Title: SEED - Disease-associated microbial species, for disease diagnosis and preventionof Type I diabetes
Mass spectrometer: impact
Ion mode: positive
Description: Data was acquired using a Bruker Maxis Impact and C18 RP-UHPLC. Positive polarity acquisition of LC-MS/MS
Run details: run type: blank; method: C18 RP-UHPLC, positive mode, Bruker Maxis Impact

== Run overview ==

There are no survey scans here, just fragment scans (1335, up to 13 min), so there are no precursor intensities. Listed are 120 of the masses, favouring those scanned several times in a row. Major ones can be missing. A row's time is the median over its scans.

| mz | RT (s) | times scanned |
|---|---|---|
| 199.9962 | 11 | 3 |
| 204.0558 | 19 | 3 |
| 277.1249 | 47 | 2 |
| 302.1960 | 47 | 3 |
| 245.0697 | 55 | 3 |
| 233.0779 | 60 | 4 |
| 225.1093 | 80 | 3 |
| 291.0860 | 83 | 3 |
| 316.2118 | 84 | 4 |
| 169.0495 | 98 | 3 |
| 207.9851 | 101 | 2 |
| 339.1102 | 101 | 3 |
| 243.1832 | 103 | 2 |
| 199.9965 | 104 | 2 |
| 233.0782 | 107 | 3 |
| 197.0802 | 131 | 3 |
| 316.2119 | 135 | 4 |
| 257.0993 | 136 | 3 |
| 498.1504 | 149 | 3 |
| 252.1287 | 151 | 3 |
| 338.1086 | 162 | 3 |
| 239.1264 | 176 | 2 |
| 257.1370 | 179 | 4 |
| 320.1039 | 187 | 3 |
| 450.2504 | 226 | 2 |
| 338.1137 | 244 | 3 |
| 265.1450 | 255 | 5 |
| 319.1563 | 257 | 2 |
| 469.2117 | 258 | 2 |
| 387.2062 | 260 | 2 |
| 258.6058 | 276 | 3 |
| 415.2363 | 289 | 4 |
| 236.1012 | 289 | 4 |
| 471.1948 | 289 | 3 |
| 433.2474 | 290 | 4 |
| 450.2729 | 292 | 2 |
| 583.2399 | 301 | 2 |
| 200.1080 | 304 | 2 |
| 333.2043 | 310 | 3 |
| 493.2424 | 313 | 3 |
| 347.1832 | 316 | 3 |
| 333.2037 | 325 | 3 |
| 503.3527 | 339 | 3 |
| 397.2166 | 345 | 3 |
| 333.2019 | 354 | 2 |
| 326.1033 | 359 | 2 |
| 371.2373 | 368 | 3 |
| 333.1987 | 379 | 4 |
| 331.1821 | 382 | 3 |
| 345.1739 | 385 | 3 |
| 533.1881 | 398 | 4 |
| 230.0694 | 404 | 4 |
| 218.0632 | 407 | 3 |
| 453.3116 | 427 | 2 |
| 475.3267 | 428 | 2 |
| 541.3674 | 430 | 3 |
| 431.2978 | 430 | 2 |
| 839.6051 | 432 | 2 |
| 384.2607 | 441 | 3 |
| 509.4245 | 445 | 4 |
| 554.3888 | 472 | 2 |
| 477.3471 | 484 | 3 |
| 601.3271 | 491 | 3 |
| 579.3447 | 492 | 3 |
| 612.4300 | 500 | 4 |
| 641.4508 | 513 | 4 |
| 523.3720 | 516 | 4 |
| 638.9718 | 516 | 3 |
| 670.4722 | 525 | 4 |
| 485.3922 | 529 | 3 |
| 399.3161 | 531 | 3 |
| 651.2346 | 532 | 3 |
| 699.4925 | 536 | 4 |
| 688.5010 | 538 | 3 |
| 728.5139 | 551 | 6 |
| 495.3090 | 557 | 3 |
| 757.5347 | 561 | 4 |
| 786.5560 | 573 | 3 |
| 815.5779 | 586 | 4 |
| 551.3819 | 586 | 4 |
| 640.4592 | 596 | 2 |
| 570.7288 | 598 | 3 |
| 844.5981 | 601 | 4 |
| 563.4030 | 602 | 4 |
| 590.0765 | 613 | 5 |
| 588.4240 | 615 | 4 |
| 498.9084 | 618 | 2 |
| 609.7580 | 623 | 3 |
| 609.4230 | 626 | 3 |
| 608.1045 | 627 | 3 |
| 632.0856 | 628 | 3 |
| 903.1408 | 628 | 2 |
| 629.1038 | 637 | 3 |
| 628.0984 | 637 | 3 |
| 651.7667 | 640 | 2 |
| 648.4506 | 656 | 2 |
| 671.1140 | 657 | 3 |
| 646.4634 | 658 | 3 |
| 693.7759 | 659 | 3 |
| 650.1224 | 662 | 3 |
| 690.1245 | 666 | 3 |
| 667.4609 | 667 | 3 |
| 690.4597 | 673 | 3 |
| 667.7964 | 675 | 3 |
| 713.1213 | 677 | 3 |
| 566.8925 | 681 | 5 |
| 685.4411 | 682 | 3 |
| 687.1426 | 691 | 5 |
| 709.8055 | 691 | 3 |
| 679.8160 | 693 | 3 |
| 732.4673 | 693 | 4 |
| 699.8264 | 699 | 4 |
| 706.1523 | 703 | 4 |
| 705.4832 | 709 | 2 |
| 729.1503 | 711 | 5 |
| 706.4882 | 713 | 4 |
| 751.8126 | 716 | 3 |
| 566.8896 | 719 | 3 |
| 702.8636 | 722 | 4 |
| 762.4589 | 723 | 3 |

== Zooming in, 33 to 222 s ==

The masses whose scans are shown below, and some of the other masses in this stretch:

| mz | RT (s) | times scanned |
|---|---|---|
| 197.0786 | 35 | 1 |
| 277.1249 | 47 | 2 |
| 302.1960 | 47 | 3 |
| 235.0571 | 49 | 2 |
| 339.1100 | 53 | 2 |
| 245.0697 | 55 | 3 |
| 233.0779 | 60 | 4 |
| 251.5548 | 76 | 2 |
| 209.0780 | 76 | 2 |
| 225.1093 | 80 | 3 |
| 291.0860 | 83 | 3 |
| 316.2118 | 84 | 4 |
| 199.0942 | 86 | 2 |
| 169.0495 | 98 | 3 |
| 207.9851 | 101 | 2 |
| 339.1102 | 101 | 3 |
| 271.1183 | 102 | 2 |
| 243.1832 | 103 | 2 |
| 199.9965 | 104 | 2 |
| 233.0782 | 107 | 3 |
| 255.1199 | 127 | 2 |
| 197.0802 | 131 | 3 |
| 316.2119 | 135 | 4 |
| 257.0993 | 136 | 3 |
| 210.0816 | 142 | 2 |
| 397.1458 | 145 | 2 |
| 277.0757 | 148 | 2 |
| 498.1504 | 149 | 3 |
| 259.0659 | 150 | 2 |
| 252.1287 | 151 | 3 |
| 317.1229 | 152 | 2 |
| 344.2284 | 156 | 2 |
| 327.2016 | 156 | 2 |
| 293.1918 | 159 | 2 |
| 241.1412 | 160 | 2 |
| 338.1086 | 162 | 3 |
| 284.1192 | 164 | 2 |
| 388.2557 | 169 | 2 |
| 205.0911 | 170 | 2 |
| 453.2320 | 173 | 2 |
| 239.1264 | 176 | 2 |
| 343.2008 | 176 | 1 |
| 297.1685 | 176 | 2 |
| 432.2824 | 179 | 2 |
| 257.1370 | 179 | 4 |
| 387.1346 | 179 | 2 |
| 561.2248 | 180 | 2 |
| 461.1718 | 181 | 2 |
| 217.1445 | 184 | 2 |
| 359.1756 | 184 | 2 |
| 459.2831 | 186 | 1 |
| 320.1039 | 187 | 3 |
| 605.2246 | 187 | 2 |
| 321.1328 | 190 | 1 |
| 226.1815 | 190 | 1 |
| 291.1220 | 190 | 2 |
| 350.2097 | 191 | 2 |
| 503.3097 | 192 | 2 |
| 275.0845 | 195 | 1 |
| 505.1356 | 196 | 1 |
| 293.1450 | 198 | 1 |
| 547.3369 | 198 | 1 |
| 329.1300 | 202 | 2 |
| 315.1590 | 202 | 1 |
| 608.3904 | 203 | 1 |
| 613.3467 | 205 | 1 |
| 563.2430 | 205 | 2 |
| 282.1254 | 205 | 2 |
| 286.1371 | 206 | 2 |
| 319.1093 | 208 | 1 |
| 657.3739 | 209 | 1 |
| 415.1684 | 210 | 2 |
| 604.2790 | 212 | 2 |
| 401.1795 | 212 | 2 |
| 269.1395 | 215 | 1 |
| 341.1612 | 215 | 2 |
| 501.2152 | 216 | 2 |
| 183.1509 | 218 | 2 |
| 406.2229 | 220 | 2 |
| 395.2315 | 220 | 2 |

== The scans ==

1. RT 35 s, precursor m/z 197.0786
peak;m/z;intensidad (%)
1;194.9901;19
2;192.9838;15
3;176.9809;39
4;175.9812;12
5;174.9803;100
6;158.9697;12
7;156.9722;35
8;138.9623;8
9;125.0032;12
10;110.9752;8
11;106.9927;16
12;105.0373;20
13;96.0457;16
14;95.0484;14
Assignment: Not annotated.

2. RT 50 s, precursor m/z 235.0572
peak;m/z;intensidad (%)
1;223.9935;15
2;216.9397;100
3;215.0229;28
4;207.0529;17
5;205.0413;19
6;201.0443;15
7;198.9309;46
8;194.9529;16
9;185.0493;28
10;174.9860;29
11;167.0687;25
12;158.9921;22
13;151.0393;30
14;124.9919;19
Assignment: Tentative composition C10H12NaO5+. Another ion of the same compound would help confirm this.

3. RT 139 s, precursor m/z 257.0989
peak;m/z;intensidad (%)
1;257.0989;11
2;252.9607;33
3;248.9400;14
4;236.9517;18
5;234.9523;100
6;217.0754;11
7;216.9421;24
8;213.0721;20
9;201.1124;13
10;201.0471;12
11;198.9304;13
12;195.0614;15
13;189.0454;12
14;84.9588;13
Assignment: No confident match or formula.

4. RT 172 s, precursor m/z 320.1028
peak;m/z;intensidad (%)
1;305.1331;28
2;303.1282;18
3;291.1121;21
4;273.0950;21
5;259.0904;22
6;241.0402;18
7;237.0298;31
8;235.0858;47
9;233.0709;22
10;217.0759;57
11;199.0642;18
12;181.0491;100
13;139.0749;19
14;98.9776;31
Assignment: Tentative formulas, best first: C9H24NO7P2+, score 0.17.

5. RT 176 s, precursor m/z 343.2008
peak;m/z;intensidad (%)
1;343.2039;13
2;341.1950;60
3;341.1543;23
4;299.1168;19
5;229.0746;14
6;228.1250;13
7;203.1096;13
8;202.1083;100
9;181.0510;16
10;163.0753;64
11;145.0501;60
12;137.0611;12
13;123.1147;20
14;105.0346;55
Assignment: Tentative composition C18H28N2NaO3+. Another ion of the same compound would help confirm this. Estimated probability 0.57.
Fragment ions: 163.0753 C10H11O2+ | 137.0611 C8H9O2+ | 105.0346 C7H5O+

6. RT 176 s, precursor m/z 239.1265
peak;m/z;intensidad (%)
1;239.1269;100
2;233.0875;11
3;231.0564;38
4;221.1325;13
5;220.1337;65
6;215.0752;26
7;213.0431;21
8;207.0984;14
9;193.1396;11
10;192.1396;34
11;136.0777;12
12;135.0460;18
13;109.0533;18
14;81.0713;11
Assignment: Tentative composition C13H19O4+. A better scan would help confirm this. Much of the strong signal is not assigned to this ion.

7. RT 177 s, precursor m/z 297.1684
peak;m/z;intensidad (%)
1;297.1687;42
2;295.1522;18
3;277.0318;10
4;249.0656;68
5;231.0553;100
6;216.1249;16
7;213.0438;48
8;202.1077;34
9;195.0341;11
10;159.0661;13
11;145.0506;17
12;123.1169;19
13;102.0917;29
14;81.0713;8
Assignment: Tentative composition C16H25O5+. This spectrum alone may not be enough to confirm it. Much of the strong signal is not assigned to this ion.

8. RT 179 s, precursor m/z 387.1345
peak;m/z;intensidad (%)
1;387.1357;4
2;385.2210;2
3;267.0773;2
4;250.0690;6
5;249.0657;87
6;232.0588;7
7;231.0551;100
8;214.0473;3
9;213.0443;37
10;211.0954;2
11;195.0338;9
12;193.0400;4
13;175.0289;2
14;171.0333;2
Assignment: Tentative formulas, best first: C20H20FN2O5+, score 0.09.

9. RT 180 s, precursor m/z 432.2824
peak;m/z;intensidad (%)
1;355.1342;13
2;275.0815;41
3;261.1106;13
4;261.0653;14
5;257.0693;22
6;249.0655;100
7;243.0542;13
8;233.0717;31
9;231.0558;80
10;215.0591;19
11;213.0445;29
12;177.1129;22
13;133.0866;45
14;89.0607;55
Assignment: Tentative composition C18H42NO10+. Much of the strong signal is not assigned to this ion.

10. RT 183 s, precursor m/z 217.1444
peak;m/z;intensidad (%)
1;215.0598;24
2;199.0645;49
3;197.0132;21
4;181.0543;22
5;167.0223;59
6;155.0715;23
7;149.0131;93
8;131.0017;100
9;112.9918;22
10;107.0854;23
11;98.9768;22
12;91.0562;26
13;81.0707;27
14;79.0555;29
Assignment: Tentative composition C11H21O4+. Much of the strong signal is not assigned to this ion.

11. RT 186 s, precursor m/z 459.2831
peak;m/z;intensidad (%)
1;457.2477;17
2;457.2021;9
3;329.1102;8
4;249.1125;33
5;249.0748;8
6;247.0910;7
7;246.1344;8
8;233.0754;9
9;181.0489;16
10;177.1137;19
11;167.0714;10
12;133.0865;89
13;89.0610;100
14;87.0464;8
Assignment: [M+H]+ of C20H42O11, probably decaethylene glycol, OCCOCCOCCOCCOCCOCCOCCOCCOCCOCCO. Estimated probability 0.80.
Candidates for C20H42O11 [M+H]+, with the chance of each: decaethylene glycol, OCCOCCOCCOCCOCCOCCOCCOCCOCCOCCO: 80% | none of these: 20%
Fragment ions: 249.1125 C14H17O4+ | 181.0489 C9H9O4+ | 177.1137 C8H17O4+ from *CCOCCOCCOCCO | 167.0714 C9H11O3+ | 133.0865 C6H13O3+ from *CCOCCOCCO | 89.0610 C4H9O2+ from *CCOCCO

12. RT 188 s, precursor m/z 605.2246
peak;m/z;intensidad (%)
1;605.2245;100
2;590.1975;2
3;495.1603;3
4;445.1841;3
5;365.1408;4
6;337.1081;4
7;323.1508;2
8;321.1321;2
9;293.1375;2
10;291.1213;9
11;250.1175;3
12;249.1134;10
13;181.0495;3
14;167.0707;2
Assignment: [M+Na]+ of C28H38O13; a weak lead is Lyoniresinol 9'-glucoside, COc1cc(C2c3c(cc(OC)c(O)c3OC)CC(CO)C2COC2OC(CO)C(O)C(O)C2O)cc(OC)c1O or something close to it. A better scan would help confirm this. Estimated probability 0.52.
Fragment ions: 605.2245 C28H38NaO13+ precursor | 323.1508 C17H23O6+ | 249.1134 C14H17O4+ | 167.0707 C9H11O3+

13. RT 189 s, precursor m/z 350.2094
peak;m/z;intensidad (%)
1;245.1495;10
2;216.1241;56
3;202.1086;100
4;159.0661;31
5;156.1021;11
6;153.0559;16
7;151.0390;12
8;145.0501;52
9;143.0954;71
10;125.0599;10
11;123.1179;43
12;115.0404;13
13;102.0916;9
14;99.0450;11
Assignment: Fragments with one fitting formula: 123.1179 C9H15+. Tentative formulas, best first: C16H33NO5P+, score 0.43.

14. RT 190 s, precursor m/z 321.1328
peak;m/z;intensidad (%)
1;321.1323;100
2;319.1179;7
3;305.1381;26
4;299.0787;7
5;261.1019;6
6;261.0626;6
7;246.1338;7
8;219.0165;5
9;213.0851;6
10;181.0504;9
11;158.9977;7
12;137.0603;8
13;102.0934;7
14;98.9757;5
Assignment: Fragments with one fitting formula: 102.0934 C5H12NO+.

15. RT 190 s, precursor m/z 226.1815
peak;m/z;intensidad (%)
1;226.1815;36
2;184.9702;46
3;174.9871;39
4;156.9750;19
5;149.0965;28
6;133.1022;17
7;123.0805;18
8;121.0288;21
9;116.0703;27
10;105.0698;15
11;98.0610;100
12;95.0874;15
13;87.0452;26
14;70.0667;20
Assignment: C13H24NO2+; most likely C13H23NO2 as [M+H]+. No structure assigned. Estimated probability 0.73.
Candidates for C13H23NO2 [M+H]+, with the chance of each: CC(C)(C)C1=CCN(CCCC(=O)O)CC1 (in silico): 11% | none of these: 89%
Fragment ions: 226.1815 C13H24NO2+ precursor | 149.0965 C10H13O+ | 133.1022 C10H13+ | 123.0805 C8H11O+ | 116.0703 C5H10NO2+ | 105.0698 C8H9+ | 98.0610 C5H8NO+ | 95.0874 C7H11+ | 87.0452 C4H7O2+ | 70.0667 C4H8N+

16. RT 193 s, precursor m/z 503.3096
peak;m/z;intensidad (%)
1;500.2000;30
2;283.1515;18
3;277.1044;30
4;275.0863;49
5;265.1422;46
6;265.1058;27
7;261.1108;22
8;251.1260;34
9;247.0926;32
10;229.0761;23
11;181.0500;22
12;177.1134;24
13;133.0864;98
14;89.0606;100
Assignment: [M+H]+ of C22H46O12, probably undecaethylene glycol, OCCOCCOCCOCCOCCOCCOCCOCCOCCOCCOCCO. Estimated probability 0.79. Class: Organooxygen compounds. A better scan would help confirm this.
Candidates for C22H46O12 [M+H]+, with the chance of each: undecaethylene glycol, OCCOCCOCCOCCOCCOCCOCCOCCOCCOCCOCCO: 79% | none of these: 21%
Fragment ions: 265.1422 C15H21O4+ | 265.1058 C14H17O5+ | 261.1108 C15H17O4+ | 251.1260 C14H19O4+ | 181.0500 C9H9O4+ | 177.1134 C8H17O4+ from *CCOCCOCCOCCO | 133.0864 C6H13O3+ from *CCOCCOCCO | 89.0606 C4H9O2+ from *CCOCCO

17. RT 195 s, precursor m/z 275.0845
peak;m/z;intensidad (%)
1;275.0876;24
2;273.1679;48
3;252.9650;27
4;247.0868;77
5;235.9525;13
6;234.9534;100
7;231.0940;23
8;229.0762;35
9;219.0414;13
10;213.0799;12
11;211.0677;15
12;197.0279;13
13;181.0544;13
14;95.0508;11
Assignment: Mass differences fit CO2 to 231.0940, CH2O2 + H2O to 211.0677. Fragments with one fitting formula: 95.0508 C6H7O+.

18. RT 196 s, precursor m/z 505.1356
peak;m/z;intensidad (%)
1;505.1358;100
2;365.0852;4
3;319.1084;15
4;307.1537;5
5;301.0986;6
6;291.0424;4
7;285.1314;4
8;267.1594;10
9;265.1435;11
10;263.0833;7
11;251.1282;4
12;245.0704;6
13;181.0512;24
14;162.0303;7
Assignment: Tentative composition C24H25O12+.

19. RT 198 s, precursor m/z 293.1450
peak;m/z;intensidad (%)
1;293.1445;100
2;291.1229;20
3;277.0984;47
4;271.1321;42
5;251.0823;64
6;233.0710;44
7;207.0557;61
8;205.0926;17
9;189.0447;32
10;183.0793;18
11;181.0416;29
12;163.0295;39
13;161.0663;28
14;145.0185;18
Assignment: Probably not a sample metabolite as such: calcium adduct ion, CaC15H25O3+. Estimated probability 0.55.

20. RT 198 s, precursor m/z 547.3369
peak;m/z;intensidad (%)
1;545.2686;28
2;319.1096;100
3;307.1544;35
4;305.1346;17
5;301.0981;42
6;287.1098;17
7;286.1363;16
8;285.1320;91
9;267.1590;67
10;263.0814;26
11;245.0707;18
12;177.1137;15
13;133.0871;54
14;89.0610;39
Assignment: The ion is C24H51O13+.

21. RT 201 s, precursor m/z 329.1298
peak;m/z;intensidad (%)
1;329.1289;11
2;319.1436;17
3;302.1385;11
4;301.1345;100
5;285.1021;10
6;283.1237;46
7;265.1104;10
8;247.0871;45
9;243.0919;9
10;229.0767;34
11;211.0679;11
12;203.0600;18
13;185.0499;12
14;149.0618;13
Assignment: Mass differences fit CO to 301.1345, CH2O2 to 283.1237. Tentative formulas, best first: C18H18FN2O3+, score 0.71. If right, neutral C18H17FN2O3, [M+H]+. If C18H18FN2O3+: assigned product ions: 301.1345 C17H18FN2O2+, 285.1021 C16H14FN2O2+, 283.1237 C17H16FN2O+, 211.0679 C13H8FN2+, 203.0600 C11H8FN2O+, 185.0499 C11H6FN2+.

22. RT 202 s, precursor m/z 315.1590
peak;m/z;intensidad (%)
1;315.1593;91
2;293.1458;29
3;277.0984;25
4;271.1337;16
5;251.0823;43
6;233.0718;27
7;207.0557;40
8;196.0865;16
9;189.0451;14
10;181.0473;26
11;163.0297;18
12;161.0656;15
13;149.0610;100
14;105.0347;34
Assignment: Tentative composition C19H23O4+.

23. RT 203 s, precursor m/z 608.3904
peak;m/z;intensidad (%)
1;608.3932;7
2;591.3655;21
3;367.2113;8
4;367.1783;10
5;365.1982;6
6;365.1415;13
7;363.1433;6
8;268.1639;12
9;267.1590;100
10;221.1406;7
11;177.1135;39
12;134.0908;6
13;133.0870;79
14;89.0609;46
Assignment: [M+NH4]+ of C26H54O14; best candidate, uncertain: HO-PEG13-OH, OCCOCCOCCOCCOCCOCCOCCOCCOCCOCCOCCOCCOCCO. Estimated probability 0.61.
Candidates for C26H54O14 [M+NH4]+, with the chance of each: HO-PEG13-OH, OCCOCCOCCOCCOCCOCCOCCOCCOCCOCCOCCOCCOCCO: 61% | none of these: 39%
Fragment ions: 591.3655 C26H55O14+ (loss of NH3) | 267.1590 C15H23O4+ | 221.1406 C10H21O5+ | 177.1135 C8H17O4+ | 133.0870 C6H13O3+ | 89.0609 C4H9O2+

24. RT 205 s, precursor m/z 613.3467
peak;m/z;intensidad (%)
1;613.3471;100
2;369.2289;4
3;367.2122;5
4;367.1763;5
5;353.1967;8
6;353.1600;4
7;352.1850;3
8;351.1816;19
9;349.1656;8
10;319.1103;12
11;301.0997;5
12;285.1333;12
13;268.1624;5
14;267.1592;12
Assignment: Comes out with scan 23, and the two masses fit one molecule, C26H54O14, as [M+NH4]+ there and [M+Na]+ here. That would make the ion C26H54NaO14+.

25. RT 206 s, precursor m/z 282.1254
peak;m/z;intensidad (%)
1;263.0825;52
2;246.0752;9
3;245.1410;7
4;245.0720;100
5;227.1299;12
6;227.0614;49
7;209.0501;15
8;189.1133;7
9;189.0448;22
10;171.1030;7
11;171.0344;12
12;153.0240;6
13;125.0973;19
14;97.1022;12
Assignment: Fragments with one fitting formula: 97.1022 C7H13+.

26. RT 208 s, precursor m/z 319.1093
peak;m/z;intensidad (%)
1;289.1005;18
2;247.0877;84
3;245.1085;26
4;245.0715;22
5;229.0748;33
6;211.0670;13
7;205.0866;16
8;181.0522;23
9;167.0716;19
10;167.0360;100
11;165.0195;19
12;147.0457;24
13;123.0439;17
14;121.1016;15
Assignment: Reads as metal adduct ion. Estimated probability 0.52.

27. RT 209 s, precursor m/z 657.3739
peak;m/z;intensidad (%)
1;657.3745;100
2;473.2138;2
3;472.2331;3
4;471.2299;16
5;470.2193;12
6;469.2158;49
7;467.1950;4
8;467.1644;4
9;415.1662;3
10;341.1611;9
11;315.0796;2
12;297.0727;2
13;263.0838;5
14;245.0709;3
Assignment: Tentative composition C28H58NaO15+. Another ion of the same compound would help confirm this.

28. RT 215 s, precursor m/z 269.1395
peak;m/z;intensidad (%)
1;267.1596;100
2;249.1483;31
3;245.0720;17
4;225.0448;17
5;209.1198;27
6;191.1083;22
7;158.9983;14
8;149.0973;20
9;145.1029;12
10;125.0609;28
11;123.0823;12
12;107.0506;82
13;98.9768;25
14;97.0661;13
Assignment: Tentative composition C12H22NaO5+. Another ion of the same compound would help confirm this.

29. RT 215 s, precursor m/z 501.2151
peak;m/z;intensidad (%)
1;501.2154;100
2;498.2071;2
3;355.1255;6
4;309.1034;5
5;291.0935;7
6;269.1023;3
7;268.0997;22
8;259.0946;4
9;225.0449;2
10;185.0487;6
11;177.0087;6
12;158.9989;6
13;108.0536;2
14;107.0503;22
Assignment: Probably not a sample metabolite as such: calcium adduct ion, CaC18H39NO12+. Estimated probability 0.57.

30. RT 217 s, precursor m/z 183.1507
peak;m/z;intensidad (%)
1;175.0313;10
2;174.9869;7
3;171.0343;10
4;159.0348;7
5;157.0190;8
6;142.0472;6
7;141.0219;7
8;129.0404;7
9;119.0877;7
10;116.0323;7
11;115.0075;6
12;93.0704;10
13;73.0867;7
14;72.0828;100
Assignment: Tentative composition C10H19N2O+. A better scan would help confirm this. Much of the strong signal is not assigned to this ion.

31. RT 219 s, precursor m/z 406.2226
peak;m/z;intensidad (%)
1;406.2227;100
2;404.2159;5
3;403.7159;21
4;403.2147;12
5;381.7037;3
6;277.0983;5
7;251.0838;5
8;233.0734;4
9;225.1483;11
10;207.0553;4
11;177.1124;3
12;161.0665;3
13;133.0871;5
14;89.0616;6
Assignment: Tentative composition C22H32NO6+. Another ion of the same compound would help confirm this.

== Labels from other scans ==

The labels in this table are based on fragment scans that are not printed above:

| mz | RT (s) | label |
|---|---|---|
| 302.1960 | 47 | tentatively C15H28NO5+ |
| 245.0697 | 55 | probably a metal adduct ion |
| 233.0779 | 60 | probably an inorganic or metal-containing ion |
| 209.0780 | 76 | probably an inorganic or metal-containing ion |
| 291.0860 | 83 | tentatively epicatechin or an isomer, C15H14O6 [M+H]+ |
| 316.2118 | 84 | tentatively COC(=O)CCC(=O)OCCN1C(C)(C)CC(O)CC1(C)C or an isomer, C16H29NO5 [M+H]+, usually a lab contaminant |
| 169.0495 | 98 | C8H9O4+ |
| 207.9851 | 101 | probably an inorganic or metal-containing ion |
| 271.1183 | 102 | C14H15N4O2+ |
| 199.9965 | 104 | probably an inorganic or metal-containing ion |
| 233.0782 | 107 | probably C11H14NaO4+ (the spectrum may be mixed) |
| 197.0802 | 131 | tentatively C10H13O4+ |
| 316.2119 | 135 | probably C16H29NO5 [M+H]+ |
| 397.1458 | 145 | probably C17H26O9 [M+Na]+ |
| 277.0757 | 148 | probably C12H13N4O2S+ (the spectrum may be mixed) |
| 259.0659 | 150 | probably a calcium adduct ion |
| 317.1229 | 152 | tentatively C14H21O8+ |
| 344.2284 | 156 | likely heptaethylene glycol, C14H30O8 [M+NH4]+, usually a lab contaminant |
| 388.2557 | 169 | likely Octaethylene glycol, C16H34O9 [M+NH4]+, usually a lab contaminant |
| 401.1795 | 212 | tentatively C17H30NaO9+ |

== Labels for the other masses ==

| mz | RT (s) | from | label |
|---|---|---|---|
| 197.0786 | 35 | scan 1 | no label |
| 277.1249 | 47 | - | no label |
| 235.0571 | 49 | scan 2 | tentatively C10H12NaO5+ |
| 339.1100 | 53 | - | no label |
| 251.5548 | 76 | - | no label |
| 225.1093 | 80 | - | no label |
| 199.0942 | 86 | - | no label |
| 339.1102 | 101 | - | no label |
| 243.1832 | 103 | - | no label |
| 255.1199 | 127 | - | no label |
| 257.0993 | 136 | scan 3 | no label |
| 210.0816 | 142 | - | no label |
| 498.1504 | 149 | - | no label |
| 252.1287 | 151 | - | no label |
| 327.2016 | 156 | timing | probably [M+H]+ of the molecule that gives 344.2284 (likely heptaethylene glycol), usually a lab contaminant |
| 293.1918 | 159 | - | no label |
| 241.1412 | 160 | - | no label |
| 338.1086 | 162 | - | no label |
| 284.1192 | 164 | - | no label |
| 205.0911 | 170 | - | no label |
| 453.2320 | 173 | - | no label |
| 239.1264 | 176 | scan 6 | tentatively C13H19O4+ (the spectrum may be mixed) |
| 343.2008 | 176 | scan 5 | tentatively C18H28N2NaO3+ |
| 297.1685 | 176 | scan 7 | tentatively C16H25O5+ (the spectrum may be mixed) |
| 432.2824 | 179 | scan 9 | tentatively C18H42NO10+ (the spectrum may be mixed) |
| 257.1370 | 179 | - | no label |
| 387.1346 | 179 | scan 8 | no label |
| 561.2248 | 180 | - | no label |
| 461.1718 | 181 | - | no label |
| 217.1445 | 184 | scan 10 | tentatively C11H21O4+ (the spectrum may be mixed) |
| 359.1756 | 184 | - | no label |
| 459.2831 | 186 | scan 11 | likely decaethylene glycol, C20H42O11 [M+H]+, usually a lab contaminant |
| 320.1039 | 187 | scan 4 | no label |
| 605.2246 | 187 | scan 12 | tentatively Lyoniresinol 9'-glucoside or an isomer, C28H38O13 [M+Na]+ |
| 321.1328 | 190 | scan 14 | no label |
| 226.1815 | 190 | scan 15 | probably C13H23NO2 [M+H]+ |
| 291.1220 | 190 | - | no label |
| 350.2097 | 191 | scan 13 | no label |
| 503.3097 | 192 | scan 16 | likely undecaethylene glycol, C22H46O12 [M+H]+, usually a lab contaminant |
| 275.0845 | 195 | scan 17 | no label |
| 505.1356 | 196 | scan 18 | tentatively C24H25O12+ |
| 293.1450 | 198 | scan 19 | probably a calcium adduct ion |
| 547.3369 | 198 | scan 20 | probably C24H51O13+ |
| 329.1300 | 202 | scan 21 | no label |
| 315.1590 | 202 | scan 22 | tentatively C19H23O4+ |
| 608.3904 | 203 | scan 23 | tentatively HO-PEG13-OH, C26H54O14 [M+NH4]+, usually a lab contaminant |
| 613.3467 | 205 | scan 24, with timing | probably [M+Na]+ of the molecule that gives 608.3904 (tentatively HO-PEG13-OH), usually a lab contaminant |
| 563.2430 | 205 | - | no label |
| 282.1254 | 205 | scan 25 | no label |
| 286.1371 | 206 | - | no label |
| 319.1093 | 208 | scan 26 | probably a metal adduct ion |
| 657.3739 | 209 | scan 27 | tentatively C28H58NaO15+ |
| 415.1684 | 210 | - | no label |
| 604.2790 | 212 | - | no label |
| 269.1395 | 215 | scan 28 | tentatively C12H22NaO5+ |
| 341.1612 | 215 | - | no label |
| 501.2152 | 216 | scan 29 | probably a calcium adduct ion |
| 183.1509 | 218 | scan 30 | tentatively C10H19N2O+ (the spectrum may be mixed) |
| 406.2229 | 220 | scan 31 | tentatively C22H32NO6+, in a PEG-type series, so probably a contaminant |
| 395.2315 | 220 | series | probably an ethoxylated polymer, in a series with steps of C2H4O |

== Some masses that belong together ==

- At 156 s, 2 masses probably come from one molecule, likely heptaethylene glycol (C14H30O8), usually a lab contaminant: 344.2284 [M+NH4]+ and 327.2016 [M+H]+.
- At 203 s, 2 masses probably come from one molecule, tentatively HO-PEG13-OH (C26H54O14), usually a lab contaminant: 608.3904 [M+NH4]+ and 613.3467 [M+Na]+.